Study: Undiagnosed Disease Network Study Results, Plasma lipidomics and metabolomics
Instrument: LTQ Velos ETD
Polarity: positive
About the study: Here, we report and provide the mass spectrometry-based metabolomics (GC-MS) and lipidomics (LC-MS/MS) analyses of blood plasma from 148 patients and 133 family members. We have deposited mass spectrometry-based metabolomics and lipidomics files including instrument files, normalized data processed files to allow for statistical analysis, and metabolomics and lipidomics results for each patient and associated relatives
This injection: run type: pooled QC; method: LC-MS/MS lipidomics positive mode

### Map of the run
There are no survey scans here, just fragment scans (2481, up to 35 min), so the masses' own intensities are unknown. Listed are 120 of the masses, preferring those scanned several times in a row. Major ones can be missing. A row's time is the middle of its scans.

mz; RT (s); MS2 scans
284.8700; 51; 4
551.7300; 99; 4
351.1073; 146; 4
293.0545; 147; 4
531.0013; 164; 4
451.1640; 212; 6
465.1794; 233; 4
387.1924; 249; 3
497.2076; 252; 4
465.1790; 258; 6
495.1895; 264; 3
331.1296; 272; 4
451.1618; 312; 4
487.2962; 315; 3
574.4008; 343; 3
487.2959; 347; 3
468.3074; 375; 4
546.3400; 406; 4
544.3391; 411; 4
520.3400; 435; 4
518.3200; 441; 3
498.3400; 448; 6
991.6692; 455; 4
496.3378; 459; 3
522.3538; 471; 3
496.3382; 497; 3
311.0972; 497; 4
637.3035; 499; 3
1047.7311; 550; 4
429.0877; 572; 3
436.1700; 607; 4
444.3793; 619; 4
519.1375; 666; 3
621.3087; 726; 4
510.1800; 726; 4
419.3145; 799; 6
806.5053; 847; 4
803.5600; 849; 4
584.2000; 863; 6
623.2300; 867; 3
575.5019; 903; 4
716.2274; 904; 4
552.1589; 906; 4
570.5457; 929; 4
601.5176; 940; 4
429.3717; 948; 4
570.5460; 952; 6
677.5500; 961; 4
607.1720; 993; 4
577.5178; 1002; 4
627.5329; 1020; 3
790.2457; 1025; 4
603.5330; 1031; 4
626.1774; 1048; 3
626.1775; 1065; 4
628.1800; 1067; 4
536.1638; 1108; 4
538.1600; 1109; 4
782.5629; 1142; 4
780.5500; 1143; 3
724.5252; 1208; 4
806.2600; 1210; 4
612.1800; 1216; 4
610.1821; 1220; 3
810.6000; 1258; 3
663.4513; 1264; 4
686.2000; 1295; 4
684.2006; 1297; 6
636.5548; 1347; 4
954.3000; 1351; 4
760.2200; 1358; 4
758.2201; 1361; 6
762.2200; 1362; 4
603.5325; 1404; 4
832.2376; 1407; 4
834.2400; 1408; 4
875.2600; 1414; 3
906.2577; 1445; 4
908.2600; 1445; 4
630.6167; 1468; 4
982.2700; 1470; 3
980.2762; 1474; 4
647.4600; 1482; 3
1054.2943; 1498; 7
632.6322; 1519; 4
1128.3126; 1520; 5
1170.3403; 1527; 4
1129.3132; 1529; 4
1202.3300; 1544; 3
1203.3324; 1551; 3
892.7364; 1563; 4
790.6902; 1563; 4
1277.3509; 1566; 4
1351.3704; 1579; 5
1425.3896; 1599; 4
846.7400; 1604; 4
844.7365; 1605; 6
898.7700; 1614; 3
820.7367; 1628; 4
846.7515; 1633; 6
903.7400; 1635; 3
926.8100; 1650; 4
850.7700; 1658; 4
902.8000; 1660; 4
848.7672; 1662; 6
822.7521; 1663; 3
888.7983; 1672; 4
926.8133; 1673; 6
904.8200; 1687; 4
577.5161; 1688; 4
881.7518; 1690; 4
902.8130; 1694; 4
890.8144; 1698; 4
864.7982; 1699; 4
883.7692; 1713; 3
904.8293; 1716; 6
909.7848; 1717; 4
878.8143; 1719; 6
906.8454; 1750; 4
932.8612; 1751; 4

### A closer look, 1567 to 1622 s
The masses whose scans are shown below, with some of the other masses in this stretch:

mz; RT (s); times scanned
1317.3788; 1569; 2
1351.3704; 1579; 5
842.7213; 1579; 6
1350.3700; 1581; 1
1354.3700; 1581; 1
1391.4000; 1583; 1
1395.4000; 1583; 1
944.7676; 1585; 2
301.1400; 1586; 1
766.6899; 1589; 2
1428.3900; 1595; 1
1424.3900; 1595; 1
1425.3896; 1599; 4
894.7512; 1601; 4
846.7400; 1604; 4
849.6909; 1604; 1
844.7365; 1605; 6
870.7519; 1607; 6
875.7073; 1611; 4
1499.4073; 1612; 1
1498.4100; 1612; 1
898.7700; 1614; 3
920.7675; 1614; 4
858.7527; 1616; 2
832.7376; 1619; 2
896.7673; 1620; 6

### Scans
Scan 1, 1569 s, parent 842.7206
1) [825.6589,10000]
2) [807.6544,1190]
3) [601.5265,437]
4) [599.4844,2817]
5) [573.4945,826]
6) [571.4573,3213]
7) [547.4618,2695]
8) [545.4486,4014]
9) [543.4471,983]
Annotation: The ion is C53H96NO6+. Much of the strong signal is not assigned to this ion.

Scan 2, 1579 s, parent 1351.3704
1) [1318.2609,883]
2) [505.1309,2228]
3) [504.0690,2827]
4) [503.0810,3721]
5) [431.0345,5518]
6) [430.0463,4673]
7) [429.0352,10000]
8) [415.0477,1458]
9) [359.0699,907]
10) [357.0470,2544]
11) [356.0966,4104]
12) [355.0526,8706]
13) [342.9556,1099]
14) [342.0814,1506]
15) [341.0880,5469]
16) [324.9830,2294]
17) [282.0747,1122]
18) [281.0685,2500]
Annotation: Likely siloxane background ion. This scan alone may not settle the call.

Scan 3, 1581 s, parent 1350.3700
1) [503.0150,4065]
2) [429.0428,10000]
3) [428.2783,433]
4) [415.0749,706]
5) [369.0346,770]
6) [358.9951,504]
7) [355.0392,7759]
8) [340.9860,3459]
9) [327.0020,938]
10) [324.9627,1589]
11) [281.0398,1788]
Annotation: Likely siloxane background ion. This scan alone may not settle the call.

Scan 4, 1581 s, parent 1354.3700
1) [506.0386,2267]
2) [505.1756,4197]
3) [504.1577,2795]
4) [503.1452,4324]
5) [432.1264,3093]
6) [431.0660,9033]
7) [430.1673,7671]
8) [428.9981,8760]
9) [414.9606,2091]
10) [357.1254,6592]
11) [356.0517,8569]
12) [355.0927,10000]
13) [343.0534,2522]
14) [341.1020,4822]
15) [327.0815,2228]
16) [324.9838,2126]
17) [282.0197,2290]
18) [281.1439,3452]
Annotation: Likely siloxane background ion. This scan alone may not settle the call.

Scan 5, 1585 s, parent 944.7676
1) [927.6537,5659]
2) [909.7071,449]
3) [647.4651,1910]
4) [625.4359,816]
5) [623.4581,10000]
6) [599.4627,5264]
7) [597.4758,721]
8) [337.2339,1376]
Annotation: Ion formula probably C61H102NO6+.

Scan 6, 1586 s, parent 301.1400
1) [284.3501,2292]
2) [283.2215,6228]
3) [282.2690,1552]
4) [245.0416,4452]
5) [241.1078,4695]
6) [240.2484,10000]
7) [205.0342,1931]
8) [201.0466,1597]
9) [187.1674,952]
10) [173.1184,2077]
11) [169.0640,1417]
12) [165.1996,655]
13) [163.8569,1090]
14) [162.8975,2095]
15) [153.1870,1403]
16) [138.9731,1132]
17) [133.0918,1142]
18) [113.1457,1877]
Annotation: Ion formula probably C16H22NaO4+. This scan alone may not settle the call.

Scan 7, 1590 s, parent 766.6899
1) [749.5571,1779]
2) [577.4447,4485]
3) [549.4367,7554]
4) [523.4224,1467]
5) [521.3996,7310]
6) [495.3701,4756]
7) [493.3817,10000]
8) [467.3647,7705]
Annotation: Ion formula probably C47H92NO6+. This scan alone may not settle the call. Much of the strong signal is not assigned to this ion.

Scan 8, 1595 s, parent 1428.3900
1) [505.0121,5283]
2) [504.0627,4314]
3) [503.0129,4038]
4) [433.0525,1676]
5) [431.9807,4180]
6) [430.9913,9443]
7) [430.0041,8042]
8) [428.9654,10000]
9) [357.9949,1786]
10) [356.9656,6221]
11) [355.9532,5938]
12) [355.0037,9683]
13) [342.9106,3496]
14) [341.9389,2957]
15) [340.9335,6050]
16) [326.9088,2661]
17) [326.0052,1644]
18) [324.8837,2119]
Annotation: Likely siloxane background ion. This scan alone may not settle the call.

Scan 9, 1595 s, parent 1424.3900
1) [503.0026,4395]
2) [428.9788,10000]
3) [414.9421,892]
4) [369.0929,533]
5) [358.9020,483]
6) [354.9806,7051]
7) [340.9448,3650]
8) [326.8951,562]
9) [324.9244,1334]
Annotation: Likely siloxane background ion. This scan alone may not settle the call.

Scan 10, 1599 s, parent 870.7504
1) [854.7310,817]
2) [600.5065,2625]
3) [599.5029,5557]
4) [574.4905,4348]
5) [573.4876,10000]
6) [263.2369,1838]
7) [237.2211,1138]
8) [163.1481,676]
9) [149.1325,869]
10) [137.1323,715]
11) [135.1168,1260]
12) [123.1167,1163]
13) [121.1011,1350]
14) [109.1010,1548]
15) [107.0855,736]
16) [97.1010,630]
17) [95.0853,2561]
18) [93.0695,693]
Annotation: triacylglycerol; TG 52:5; C55H96O6; [M+NH4]+.
Assigned peaks:
- m/z 93.0695 C7H9+
- m/z 95.0853 C7H11+
- m/z 97.1010 C7H13+
- m/z 107.0855 C8H11+
- m/z 109.1010 C8H13+
- m/z 121.1011 C9H13+
- m/z 123.1167 C9H15+
- m/z 135.1168 C10H15+
- m/z 137.1323 C10H17+
- m/z 149.1325 C11H17+
- m/z 163.1481 C12H19+
- m/z 237.2211 C16H29O+
- m/z 263.2369 C18H31O+
- m/z 573.4876 C37H65O4+
- m/z 599.5029 C39H67O4+

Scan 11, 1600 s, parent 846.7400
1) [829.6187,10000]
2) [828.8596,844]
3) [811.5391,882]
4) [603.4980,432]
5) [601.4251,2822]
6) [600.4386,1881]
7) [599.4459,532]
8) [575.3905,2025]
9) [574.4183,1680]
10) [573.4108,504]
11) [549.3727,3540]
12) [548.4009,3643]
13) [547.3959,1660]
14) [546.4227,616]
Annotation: Ion formula probably C53H98NO6+. The selected precursor is its M+2 isotope peak.

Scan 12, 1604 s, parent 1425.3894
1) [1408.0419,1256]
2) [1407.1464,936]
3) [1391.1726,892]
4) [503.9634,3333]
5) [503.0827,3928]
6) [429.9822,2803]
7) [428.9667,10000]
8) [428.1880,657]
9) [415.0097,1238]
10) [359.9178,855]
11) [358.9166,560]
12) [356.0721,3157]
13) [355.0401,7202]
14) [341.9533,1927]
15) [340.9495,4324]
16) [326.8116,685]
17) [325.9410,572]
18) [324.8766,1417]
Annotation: Likely siloxane background ion. This scan alone may not settle the call.

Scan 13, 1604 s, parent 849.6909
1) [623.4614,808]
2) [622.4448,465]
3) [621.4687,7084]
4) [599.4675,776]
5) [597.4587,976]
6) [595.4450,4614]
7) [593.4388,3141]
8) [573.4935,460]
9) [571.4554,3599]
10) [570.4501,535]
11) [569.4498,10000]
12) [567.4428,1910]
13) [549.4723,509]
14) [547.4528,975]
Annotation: Ion formula probably C53H94NaO6+. This scan alone may not settle the call.

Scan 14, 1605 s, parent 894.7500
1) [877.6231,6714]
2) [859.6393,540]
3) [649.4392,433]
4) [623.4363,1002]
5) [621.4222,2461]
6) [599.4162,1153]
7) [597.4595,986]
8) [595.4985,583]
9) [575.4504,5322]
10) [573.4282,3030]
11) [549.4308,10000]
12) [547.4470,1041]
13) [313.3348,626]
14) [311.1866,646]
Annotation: The ion is C57H100NO6+. This scan alone may not settle the call.

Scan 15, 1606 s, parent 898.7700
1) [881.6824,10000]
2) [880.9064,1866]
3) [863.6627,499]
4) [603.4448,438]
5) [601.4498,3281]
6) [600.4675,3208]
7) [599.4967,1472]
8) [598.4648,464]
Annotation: Ion formula probably C57H102NO6+. The selected precursor is its M+2 isotope peak.

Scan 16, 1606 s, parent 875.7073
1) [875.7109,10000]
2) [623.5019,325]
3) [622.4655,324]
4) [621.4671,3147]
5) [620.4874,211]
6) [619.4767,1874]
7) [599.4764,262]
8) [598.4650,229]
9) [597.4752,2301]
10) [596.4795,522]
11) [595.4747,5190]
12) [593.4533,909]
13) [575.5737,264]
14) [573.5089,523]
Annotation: Comes out with scan 10, and together they fit one molecule, C55H96O6, as [M+NH4]+ there and [M+Na]+ here. So this ion is probably C55H96NaO6+.

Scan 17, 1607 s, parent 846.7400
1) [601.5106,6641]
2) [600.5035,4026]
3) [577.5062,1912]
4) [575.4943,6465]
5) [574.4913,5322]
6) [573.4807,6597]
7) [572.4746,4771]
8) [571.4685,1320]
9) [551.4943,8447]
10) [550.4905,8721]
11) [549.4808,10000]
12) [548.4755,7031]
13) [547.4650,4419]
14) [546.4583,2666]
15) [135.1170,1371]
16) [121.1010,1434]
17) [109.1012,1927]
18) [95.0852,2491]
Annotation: Ion formula probably C53H98NO6+. The selected precursor is its M+2 isotope peak.

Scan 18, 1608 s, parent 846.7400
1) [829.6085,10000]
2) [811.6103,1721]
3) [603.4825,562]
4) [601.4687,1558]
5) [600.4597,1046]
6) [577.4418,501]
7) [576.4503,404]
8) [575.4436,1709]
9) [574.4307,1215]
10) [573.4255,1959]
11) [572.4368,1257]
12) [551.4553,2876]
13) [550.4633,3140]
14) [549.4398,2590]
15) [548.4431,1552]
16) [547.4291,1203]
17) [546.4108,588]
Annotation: Ion formula probably C53H98NO6+. The selected precursor is its M+2 isotope peak.

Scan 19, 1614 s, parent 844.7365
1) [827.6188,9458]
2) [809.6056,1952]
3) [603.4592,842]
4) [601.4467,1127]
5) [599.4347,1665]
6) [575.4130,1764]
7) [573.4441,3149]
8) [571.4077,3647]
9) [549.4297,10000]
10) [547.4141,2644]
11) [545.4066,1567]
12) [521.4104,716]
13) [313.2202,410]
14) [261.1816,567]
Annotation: Ion formula probably C53H98NO6+. Much of the strong signal is not assigned to this ion.

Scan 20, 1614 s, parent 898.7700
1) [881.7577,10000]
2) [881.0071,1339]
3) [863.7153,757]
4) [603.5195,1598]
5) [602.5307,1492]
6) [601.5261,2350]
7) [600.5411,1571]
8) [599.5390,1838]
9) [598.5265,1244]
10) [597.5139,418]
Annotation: Ion formula probably C57H102NO6+. The selected precursor is its M+2 isotope peak.

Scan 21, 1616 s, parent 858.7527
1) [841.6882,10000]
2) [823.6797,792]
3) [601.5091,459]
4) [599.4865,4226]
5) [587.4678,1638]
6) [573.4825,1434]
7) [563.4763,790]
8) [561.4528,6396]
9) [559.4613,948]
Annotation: The ion is C54H100NO6+. This scan alone may not settle the call.

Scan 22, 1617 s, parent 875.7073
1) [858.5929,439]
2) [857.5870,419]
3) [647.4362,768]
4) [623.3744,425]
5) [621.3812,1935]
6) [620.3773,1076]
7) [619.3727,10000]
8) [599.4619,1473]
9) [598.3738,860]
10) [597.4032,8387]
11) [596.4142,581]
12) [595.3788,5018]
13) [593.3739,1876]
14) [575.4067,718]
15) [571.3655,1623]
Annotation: This mass peaks at the same time as that of scan 10, and the two masses fit one molecule, C55H96O6, as [M+NH4]+ there and [M+Na]+ here. So this ion is probably C55H96NaO6+.

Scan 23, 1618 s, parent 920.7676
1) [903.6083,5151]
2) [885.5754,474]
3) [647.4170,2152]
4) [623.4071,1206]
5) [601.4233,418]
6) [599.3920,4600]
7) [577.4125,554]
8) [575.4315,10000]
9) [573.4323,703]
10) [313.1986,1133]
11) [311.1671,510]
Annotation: Likely formula C59H98O6 ([M+NH4]+, ion C59H102NO6+). Much of the strong signal is not assigned to this ion.

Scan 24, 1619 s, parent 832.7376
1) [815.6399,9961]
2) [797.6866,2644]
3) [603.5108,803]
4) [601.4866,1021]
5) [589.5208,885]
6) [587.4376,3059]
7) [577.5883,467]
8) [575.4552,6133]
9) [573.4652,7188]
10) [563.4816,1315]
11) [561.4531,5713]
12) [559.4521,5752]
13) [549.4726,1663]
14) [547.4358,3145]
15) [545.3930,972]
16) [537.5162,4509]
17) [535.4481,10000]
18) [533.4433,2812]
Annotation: Ion formula probably C52H98NO6+. Much of the strong signal is not assigned to this ion.

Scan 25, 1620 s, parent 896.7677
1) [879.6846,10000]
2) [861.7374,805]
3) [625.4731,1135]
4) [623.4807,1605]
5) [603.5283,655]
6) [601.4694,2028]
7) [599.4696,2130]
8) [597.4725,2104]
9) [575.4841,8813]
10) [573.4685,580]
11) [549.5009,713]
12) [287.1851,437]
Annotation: Ion formula probably C57H102NO6+. Much of the strong signal is not assigned to this ion.

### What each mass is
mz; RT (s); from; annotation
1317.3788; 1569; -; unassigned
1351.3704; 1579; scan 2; probably a siloxane background ion
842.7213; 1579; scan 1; probably C53H96NO6+ (the spectrum may be mixed)
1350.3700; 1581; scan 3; probably a siloxane background ion
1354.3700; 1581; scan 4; probably a siloxane background ion
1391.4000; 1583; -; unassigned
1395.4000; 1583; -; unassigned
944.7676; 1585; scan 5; tentatively C61H102NO6+
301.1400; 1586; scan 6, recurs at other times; tentatively C16H22NaO4+ (perhaps background, or a peak's tail)
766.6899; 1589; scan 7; tentatively C47H92NO6+ (the spectrum may be mixed)
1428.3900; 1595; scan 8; probably a siloxane background ion
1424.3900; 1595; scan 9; probably a siloxane background ion
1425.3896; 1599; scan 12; probably a siloxane background ion
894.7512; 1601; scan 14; probably C57H100NO6+
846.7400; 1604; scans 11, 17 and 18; perhaps an isotope peak of C53H98NO6+
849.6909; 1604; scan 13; tentatively C53H94NaO6+
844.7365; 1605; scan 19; tentatively C53H98NO6+ (the spectrum may be mixed)
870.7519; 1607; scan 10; TG 52:5, C55H96O6 [M+NH4]+
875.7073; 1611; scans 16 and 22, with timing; probably [M+Na]+ of the molecule that gives 870.7519 (TG 52:5)
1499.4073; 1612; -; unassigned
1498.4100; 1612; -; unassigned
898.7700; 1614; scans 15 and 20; perhaps an isotope peak of C57H102NO6+
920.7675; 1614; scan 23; probably C59H98O6 [M+NH4]+ (the spectrum may be mixed)
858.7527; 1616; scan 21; probably C54H100NO6+
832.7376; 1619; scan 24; tentatively C52H98NO6+ (the spectrum may be mixed)
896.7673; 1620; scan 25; tentatively C57H102NO6+ (the spectrum may be mixed)

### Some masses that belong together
- At 1607 s, 2 masses probably come from one molecule, TG 52:5 (C55H96O6): 870.7519 [M+NH4]+ and 875.7073 [M+Na]+.